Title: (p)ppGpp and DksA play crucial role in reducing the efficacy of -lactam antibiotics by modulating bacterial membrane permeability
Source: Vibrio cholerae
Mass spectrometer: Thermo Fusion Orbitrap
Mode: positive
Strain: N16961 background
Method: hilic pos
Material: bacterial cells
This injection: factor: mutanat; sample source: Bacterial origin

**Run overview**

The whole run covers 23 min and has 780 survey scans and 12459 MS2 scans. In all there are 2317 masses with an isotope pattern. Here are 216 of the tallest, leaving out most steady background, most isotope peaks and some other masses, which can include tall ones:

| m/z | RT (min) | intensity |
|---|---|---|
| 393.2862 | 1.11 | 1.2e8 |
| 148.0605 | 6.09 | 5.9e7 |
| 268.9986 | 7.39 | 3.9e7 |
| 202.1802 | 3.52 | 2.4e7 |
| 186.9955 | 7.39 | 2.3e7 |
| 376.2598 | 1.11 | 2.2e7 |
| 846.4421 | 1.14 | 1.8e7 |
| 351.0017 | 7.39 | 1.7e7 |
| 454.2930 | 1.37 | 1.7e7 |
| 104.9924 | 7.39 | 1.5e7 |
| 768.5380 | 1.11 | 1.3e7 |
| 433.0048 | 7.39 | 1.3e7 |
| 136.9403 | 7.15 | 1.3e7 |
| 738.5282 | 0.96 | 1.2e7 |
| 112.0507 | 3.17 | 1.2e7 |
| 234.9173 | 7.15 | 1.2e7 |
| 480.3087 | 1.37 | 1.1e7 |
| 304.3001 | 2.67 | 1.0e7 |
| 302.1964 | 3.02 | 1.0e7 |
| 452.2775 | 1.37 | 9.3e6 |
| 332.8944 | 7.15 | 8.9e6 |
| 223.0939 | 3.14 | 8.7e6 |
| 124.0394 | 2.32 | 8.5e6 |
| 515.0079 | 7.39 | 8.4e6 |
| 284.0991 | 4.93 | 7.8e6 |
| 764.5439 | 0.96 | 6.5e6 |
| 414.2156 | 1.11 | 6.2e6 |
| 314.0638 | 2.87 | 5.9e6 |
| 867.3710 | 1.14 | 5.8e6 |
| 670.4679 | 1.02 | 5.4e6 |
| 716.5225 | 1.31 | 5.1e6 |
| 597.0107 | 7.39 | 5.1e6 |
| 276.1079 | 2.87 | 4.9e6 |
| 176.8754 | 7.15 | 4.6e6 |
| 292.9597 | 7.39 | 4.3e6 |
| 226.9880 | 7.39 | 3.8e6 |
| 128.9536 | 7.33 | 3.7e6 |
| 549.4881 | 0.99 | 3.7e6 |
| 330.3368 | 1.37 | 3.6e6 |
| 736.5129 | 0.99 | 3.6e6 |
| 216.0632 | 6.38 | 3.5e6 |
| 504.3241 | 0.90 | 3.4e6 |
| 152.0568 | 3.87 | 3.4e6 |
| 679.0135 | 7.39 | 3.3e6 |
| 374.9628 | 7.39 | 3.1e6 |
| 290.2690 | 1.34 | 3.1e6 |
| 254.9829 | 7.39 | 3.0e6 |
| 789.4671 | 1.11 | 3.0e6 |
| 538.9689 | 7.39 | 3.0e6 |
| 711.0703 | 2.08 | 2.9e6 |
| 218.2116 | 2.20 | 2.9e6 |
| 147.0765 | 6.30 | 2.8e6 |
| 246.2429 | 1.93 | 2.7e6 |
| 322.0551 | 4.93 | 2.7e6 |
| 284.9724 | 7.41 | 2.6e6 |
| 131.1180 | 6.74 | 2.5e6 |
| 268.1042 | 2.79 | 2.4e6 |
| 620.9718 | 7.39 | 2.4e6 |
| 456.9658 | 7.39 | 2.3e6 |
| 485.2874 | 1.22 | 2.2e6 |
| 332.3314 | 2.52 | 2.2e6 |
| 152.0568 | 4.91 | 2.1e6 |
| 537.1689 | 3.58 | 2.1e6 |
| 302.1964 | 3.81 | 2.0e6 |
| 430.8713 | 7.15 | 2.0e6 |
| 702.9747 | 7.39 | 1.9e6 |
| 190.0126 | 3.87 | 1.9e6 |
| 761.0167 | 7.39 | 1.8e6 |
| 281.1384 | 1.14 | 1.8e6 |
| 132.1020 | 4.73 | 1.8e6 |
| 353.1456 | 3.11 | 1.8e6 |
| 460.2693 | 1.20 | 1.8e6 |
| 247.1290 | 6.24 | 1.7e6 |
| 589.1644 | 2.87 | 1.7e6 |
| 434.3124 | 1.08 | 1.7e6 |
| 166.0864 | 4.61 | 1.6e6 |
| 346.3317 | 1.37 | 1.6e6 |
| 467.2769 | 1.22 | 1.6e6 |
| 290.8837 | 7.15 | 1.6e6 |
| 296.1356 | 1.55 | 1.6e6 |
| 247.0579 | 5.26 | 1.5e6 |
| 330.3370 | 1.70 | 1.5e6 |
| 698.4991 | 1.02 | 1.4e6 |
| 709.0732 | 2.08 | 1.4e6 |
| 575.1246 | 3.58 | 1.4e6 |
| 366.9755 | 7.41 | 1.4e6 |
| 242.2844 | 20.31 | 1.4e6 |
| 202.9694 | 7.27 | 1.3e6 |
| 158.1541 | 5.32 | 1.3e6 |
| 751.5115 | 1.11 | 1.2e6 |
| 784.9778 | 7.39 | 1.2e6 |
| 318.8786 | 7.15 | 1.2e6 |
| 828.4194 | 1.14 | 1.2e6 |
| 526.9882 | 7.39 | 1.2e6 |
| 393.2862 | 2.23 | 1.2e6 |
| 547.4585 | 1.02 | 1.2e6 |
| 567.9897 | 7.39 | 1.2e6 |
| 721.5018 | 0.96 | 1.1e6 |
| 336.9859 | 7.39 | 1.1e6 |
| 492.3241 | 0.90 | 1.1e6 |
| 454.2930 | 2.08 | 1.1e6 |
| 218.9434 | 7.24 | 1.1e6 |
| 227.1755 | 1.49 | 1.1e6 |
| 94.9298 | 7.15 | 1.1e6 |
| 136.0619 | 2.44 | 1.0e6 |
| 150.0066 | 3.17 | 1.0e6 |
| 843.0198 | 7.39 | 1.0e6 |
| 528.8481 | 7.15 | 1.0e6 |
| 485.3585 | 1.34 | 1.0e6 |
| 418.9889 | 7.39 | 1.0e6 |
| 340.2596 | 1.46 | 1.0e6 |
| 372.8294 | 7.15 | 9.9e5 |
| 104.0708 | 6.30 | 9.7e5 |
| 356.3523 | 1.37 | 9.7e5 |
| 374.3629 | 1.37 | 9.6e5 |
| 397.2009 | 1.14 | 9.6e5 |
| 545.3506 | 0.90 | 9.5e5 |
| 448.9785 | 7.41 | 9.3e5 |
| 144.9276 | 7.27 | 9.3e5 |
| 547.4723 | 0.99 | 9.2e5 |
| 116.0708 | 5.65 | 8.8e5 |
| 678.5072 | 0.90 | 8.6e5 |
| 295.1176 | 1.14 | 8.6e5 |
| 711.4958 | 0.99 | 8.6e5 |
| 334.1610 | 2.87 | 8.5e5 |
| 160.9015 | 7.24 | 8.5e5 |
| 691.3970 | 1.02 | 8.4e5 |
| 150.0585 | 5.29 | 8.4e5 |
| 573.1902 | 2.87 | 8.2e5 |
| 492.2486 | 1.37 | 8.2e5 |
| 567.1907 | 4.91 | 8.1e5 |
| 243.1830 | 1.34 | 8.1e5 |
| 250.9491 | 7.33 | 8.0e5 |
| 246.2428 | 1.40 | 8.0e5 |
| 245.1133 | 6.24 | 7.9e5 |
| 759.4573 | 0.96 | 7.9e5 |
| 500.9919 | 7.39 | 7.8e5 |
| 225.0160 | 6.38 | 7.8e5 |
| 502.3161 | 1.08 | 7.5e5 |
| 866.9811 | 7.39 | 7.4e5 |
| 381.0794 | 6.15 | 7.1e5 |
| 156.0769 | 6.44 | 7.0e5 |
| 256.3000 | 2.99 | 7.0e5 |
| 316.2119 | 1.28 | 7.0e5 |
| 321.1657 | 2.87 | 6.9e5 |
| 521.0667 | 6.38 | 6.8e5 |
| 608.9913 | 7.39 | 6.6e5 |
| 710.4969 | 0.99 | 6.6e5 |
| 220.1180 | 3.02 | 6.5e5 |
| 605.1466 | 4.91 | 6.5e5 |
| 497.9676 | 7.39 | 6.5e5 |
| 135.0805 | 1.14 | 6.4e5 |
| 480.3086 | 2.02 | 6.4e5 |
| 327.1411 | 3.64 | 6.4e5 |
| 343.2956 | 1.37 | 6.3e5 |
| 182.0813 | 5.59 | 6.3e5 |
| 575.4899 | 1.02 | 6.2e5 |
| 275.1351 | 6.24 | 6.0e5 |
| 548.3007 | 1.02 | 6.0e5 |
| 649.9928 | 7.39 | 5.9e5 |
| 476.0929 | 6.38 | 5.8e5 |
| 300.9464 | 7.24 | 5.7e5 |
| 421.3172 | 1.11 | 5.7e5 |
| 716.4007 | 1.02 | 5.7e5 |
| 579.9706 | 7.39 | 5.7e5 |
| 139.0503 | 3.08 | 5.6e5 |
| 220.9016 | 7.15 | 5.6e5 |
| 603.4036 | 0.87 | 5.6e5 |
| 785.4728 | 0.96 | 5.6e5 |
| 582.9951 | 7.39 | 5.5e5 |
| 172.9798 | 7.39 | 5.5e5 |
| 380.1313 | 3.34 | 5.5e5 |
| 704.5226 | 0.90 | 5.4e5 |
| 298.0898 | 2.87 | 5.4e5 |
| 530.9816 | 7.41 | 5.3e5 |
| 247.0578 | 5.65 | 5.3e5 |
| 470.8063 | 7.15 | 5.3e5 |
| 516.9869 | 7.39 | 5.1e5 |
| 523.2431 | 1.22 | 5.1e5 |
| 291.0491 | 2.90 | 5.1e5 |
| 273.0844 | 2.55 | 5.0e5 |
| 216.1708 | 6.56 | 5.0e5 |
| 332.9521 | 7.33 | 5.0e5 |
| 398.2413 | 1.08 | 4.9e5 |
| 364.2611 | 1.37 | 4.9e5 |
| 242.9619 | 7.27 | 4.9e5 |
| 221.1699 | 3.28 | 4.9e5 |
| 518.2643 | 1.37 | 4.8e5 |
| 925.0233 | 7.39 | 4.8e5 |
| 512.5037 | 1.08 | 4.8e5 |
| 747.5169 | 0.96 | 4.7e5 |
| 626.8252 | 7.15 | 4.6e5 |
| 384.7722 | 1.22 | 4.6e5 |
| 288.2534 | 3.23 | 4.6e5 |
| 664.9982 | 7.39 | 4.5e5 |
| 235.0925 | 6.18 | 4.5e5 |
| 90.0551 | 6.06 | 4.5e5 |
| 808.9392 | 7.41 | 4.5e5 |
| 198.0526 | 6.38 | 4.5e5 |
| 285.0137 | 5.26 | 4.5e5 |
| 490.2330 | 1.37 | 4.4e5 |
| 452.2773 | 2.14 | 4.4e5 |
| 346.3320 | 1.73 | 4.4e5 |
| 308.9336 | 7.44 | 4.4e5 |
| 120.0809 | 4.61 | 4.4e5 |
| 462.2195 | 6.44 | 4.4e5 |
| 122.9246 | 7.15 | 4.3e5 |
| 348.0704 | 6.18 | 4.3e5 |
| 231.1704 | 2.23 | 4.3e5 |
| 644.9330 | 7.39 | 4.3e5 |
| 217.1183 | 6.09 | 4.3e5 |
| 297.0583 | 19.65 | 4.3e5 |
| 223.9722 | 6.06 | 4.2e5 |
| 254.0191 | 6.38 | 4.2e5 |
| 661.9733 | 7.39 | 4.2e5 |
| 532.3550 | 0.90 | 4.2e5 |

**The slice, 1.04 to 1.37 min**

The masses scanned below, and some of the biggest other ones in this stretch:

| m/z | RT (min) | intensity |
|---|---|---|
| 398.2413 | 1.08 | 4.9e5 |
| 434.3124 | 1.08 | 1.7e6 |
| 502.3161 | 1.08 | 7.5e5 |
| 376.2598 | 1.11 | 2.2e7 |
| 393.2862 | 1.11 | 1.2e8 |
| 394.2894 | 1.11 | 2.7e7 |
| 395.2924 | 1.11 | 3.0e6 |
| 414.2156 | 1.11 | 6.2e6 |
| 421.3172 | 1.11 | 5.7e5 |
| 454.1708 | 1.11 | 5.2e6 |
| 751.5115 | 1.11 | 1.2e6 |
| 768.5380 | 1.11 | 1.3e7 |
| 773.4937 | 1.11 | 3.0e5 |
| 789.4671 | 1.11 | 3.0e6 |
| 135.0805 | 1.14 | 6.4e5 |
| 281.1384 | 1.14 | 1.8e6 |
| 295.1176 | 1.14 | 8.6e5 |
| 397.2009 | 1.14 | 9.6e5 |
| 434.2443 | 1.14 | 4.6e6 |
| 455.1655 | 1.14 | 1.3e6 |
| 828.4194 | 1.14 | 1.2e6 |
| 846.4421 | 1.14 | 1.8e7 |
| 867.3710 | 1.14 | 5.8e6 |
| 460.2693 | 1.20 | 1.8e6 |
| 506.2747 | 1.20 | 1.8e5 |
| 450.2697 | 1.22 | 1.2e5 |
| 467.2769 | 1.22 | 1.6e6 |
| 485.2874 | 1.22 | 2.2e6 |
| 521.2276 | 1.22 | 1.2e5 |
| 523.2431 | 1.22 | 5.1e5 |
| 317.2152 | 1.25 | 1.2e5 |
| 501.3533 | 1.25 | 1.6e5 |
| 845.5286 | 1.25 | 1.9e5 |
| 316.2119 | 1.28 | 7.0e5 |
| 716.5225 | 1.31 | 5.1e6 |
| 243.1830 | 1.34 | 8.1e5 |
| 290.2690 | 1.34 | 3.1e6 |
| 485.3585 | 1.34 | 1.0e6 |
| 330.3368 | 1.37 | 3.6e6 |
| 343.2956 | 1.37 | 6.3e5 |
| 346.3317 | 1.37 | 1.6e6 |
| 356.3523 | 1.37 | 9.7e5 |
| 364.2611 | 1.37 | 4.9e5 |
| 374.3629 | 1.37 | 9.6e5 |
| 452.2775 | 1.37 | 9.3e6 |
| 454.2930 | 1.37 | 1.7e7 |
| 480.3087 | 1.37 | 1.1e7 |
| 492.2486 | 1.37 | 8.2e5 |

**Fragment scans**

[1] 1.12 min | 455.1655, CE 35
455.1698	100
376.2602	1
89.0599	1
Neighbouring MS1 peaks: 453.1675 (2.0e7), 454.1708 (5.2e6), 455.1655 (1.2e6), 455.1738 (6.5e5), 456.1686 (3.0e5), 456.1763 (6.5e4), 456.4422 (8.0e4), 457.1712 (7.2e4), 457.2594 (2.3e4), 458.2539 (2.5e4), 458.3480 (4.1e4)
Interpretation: Tentative composition C24H30KO6+. The selected precursor is its M+2 isotope peak.

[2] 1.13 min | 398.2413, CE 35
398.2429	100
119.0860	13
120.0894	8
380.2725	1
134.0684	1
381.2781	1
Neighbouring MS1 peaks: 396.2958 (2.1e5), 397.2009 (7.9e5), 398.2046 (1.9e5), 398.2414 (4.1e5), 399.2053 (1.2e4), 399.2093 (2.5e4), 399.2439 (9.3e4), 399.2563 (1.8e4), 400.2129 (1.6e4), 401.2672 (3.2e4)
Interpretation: Tentatively CC(C)(C)C(=O)Nc1cc(NC(=O)C(C)(C)C)cc(NC(=O)C(C)(C)C)c1 (C21H33N3O3, [M+Na]+). This ion alone may not settle the call. Estimated probability 0.61.
Peaks: m/z 119.0860 C9H11+; m/z 398.2429 C21H33N3NaO3+ (precursor)

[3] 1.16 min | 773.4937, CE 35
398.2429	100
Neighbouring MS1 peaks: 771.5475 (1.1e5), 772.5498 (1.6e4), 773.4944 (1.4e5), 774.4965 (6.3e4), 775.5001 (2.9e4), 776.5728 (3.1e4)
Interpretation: Elutes with scan 2, and together they fit one molecule, C21H33N3O3, as [M+Na]+ there and [2M+Na]+ here. Tentatively CC(C)(C)C(=O)Nc1cc(NC(=O)C(C)(C)C)cc(NC(=O)C(C)(C)C)c1 (C21H33N3O3, [2M+Na]+). Estimated probability 0.61. Class: Benzene and substituted derivatives. This ion alone may not settle the call.

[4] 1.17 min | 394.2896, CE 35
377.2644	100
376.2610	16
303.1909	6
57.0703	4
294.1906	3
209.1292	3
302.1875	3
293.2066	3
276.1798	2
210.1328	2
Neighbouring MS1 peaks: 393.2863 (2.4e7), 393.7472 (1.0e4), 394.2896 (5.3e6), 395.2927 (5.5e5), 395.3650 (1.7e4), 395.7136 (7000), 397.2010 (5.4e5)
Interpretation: Tentative composition C21H37N4O3+. The selected precursor is its M+1 isotope peak.

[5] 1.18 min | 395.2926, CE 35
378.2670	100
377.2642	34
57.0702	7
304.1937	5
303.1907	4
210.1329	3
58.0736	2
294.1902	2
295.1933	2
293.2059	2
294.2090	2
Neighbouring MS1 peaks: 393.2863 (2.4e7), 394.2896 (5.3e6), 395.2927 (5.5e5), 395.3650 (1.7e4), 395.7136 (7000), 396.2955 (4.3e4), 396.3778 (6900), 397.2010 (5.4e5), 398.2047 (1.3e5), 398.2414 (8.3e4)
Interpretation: Tentative composition C21H37N4O3+. The selected precursor is its M+2 isotope peak.

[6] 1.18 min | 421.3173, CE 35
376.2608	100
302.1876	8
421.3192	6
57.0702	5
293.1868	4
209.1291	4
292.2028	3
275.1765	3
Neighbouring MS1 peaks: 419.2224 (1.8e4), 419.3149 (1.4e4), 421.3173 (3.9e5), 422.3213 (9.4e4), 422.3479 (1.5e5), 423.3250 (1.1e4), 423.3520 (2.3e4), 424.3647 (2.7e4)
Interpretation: Precursor loses C2H7N to 376.2608. Candidate ion formulas, none certain: C23H41N4O3+, score 0.87. The first would be C23H40N4O3 as [M+H]+. If C23H41N4O3+: fragment formulas: 376.2608 C21H34N3O3+, 57.0702 C4H9+. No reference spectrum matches.

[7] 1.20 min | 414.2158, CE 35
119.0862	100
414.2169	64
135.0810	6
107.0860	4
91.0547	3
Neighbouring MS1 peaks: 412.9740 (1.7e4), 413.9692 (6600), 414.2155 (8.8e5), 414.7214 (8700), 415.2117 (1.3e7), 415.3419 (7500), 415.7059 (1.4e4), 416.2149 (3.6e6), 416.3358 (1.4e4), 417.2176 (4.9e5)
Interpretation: Appears at about the same time as scan 2, and together they fit one molecule, C21H33N3O3, as [M+Na]+ there and [M+K]+ here. Tentatively CC(C)(C)C(=O)Nc1cc(NC(=O)C(C)(C)C)cc(NC(=O)C(C)(C)C)c1 (C21H33N3O3, [M+K]+). This ion alone may not settle the call. Estimated probability 0.61.
Peaks: m/z 107.0860 C8H11+; m/z 119.0862 C9H11+; m/z 135.0810 C9H11O+; m/z 414.2169 C21H33KN3O3+ (precursor)

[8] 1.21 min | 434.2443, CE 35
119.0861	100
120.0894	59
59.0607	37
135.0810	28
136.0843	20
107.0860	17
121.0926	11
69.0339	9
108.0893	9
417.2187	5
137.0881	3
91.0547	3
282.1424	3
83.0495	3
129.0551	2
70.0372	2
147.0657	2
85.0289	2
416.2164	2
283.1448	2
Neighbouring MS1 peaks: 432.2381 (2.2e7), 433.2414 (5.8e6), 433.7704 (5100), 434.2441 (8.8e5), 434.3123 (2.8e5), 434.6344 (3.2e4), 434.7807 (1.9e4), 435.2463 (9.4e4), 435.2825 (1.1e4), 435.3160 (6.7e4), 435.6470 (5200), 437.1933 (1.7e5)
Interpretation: Candidate ion formulas, none certain: C26H32N3O3+, score 0.86. The first would be C26H31N3O3 as [M+H]+. If C26H32N3O3+: peaks explained: 417.2187 C26H29N2O3+, 135.0810 C9H11O+, 119.0861 C9H11+, 107.0860 C8H11+, 69.0339 C4H5O+, 59.0607 C2H7N2+. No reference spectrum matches.

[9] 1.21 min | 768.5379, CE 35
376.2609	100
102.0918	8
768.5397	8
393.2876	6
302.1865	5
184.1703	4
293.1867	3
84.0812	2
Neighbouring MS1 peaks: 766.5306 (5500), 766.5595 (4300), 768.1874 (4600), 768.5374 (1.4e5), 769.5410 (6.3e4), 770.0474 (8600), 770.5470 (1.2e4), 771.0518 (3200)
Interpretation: Tentatively CC(C)(C)C(=O)Nc1cc(NC(=O)C(C)(C)C)cc(NC(=O)C(C)(C)C)c1 (C21H33N3O3, [2M+NH4]+). This ion alone may not settle the call. Estimated probability 0.56.
Peaks: m/z 102.0918 C5H12NO+; m/z 376.2609 C21H34N3O3+; m/z 393.2876 C21H37N4O3+; m/z 768.5397 C42H70N7O6+ (precursor)

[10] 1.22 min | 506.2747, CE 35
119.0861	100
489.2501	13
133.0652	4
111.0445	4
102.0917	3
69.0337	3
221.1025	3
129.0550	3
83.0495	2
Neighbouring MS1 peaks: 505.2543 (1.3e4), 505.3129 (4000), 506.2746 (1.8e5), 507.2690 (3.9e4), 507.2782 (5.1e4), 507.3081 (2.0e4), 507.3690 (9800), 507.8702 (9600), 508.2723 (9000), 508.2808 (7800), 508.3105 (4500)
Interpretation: Likely formula C27H36O8 ([M+NH4]+, ion C27H40NO8+). Estimated probability 0.82.
Peaks: m/z 119.0861 C9H11+; m/z 133.0652 C9H9O+; m/z 489.2501 C27H37O8+ (NH3 lost)

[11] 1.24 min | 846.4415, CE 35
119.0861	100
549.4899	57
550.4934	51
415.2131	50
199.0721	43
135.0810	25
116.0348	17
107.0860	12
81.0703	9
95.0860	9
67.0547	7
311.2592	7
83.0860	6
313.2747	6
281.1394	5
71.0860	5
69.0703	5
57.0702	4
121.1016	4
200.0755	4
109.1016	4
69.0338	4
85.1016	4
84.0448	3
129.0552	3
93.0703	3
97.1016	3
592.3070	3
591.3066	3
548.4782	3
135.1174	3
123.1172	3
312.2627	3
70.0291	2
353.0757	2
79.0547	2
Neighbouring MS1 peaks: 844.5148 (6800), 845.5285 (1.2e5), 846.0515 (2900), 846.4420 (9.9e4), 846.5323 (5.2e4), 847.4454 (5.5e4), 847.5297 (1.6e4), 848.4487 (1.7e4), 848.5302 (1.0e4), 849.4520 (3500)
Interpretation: Tentative composition C48H64NO12+. This ion alone may not settle the call. Estimated probability 0.67.
Peaks: m/z 57.0702 C4H9+; m/z 67.0547 C5H7+; m/z 69.0703 C5H9+; m/z 71.0860 C5H11+; m/z 81.0703 C6H9+; m/z 83.0860 C6H11+; m/z 95.0860 C7H11+; m/z 107.0860 C8H11+; m/z 116.0348 C4H6NO3+; m/z 119.0861 C9H11+; m/z 121.1016 C9H13+; m/z 135.0810 C9H11O+; m/z 281.1394 C15H21O5+; m/z 311.2592 C19H35O3+; m/z 313.2747 C19H37O3+; m/z 415.2131 C24H31O6+

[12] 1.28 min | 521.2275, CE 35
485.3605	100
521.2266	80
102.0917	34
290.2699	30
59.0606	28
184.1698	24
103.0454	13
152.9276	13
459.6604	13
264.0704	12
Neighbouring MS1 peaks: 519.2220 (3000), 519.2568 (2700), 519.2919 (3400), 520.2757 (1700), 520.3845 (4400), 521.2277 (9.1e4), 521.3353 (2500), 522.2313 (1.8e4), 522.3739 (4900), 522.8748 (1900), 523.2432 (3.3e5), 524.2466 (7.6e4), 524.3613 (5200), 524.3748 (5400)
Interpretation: Formula: undetermined. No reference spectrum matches.

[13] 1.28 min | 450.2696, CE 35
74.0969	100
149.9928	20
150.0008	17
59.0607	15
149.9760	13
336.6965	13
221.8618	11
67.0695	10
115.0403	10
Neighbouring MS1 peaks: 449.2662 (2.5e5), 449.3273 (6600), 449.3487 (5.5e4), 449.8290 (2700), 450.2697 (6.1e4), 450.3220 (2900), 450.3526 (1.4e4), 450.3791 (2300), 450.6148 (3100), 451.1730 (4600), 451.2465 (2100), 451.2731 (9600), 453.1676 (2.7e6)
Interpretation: Formula: undetermined. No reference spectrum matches.

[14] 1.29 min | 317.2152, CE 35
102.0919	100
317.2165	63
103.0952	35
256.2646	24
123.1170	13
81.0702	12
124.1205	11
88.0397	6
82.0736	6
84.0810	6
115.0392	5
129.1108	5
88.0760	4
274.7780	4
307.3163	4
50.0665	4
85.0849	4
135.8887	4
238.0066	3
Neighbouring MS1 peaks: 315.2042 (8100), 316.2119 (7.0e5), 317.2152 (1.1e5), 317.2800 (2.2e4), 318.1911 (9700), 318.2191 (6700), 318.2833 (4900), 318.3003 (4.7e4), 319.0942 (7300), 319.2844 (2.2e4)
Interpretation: [M+H]+ of C16H29NO5; a weak lead is COC(=O)CCC(=O)OCCN1C(C)(C)CC(O)CC1(C)C or something close to it. The selected precursor is its M+1 isotope peak. Estimated probability 0.51.

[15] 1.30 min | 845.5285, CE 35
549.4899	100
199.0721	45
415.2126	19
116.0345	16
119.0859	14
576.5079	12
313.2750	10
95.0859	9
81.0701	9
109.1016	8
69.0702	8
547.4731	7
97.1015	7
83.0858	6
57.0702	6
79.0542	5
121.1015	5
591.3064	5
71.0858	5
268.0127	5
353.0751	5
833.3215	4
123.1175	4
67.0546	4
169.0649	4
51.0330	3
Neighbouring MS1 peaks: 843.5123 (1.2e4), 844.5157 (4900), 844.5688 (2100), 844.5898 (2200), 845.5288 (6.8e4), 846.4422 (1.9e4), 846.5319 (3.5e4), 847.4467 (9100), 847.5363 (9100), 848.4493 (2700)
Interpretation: Formula: undetermined. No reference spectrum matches.

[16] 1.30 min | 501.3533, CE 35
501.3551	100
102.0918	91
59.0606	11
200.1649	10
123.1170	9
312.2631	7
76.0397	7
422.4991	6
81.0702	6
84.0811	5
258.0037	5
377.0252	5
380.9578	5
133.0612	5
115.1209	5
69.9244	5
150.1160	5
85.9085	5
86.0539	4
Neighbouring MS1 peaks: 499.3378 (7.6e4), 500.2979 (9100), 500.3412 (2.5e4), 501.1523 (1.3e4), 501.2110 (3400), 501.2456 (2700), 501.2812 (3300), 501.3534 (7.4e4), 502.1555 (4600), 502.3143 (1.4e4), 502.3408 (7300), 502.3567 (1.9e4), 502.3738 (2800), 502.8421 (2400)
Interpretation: Candidate ion formulas, none certain: C26H49N2O7+, score 0.56. If C26H49N2O7+: fragment formulas: 200.1649 C11H22NO2+, 133.0612 C4H9N2O3+, 123.1170 C9H15+, 102.0918 C5H12NO+, 84.0811 C5H10N+, 81.0702 C6H9+, 76.0397 C2H6NO2+, 59.0606 C2H7N2+. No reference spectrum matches.

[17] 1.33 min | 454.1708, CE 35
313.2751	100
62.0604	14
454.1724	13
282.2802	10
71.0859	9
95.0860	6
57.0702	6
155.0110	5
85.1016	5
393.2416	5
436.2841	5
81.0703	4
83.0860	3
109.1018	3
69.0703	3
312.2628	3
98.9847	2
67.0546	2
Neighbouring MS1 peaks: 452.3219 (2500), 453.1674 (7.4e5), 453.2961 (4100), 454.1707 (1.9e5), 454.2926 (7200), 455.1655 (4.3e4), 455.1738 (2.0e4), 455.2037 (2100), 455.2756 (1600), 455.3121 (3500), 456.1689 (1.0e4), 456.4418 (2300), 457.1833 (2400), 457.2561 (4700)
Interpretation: Formula: undetermined. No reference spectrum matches.

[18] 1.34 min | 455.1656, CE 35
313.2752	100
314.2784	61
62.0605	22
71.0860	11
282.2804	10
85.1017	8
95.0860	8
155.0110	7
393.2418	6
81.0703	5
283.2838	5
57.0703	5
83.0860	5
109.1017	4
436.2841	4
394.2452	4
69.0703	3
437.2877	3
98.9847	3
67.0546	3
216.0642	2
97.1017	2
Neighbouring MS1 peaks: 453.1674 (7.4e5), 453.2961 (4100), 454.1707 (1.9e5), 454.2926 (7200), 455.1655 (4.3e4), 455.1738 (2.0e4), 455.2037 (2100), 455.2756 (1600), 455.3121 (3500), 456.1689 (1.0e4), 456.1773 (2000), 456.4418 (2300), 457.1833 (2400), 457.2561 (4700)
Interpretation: Formula: undetermined. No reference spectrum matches.

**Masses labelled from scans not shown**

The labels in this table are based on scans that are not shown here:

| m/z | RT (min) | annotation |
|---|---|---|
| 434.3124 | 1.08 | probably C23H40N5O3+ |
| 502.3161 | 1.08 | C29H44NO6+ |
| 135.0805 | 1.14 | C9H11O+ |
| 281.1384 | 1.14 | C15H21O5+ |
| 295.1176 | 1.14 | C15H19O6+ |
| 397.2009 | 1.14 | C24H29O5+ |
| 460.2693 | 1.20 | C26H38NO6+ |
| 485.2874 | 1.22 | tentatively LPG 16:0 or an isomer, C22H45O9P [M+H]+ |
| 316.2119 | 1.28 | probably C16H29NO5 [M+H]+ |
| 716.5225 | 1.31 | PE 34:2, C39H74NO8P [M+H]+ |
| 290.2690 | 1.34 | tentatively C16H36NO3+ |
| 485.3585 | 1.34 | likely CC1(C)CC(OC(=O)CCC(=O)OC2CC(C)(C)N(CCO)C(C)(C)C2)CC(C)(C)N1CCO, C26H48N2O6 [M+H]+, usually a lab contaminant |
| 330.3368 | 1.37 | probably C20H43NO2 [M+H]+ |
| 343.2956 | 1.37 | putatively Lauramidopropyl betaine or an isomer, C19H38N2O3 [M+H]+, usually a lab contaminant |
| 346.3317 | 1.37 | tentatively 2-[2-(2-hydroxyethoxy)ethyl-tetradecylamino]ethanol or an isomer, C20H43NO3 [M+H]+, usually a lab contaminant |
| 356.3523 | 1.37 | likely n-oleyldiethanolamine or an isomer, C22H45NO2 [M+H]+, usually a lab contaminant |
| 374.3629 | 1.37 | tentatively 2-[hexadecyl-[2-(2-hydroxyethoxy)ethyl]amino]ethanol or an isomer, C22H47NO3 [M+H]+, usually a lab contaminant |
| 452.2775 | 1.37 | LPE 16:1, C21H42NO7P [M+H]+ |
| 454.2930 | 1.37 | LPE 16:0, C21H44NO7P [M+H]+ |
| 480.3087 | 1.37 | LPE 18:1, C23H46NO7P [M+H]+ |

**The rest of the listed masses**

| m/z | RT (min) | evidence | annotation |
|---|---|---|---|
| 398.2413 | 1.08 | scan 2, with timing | probably [M+Na]+ of the molecule that gives 414.2156 (C21H33N3O3), usually a lab contaminant |
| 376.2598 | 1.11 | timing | probably [M+H]+ of the molecule that gives 414.2156 (C21H33N3O3), usually a lab contaminant |
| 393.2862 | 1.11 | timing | probably [M+NH4]+ of the molecule that gives 414.2156 (C21H33N3O3), usually a lab contaminant |
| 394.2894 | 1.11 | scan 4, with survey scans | probably an isotope peak of 393.2862 |
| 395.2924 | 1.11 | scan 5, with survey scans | probably an isotope peak of 393.2862 |
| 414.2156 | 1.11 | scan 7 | tentatively CC(C)(C)C(=O)Nc1cc(NC(=O)C(C)(C)C)cc(NC(=O)C(C)(C)C)c1, C21H33N3O3 [M+K]+, usually a lab contaminant |
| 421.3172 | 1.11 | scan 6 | not assigned |
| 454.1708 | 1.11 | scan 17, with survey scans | probably an isotope peak of 453.1675 |
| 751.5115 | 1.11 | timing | probably [2M+H]+ of the molecule that gives 414.2156 (C21H33N3O3), usually a lab contaminant |
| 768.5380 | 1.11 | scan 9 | tentatively CC(C)(C)C(=O)Nc1cc(NC(=O)C(C)(C)C)cc(NC(=O)C(C)(C)C)c1, C21H33N3O3 [2M+NH4]+, usually a lab contaminant |
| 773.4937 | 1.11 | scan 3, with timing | probably [2M+Na]+ of the molecule that gives 414.2156 (C21H33N3O3), usually a lab contaminant |
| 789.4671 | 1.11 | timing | probably [2M+K]+ of the molecule that gives 414.2156 (C21H33N3O3), usually a lab contaminant |
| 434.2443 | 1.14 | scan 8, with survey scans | probably an isotope peak of 432.2383 |
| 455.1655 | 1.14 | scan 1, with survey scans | probably an isotope peak of 453.1675 |
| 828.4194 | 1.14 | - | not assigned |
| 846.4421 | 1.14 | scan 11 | tentatively C48H64NO12+ |
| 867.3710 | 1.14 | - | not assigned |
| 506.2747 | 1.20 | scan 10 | probably C27H36O8 [M+NH4]+ |
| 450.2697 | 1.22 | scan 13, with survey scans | probably an isotope peak of 449.2663 |
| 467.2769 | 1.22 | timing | probably [M+H-H2O]+ of the molecule that gives 485.2874 (tentatively LPG 16:0 or an isomer) |
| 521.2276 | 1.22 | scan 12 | not assigned |
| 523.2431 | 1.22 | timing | probably [M+K]+ of the molecule that gives 485.2874 (tentatively LPG 16:0 or an isomer) |
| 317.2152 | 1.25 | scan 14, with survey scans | probably an isotope peak of 316.2119 |
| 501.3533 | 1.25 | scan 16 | not assigned |
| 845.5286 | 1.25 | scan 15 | not assigned |
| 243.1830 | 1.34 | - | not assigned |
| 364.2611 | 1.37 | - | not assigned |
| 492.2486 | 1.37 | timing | probably [M+K]+ of the molecule that gives 454.2930 (LPE 16:0) |

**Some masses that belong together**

- At 1.11 min, 7 masses probably come from one molecule, tentatively CC(C)(C)C(=O)Nc1cc(NC(=O)C(C)(C)C)cc(NC(=O)C(C)(C)C)c1 (C21H33N3O3), usually a lab contaminant: 414.2156 [M+K]+, 376.2598 [M+H]+, 398.2413 [M+Na]+, 393.2862 [M+NH4]+, 751.5115 [2M+H]+, 773.4937 [2M+Na]+ and 789.4671 [2M+K]+.
- At 1.22 min, 3 masses probably come from one molecule, tentatively LPG 16:0 or an isomer (C22H45O9P): 485.2874 [M+H]+, 523.2431 [M+K]+ and 467.2769 [M+H-H2O]+.
- At 1.37 min, 2 masses probably come from one molecule, LPE 16:0 (C21H44NO7P): 454.2930 [M+H]+ and 492.2486 [M+K]+.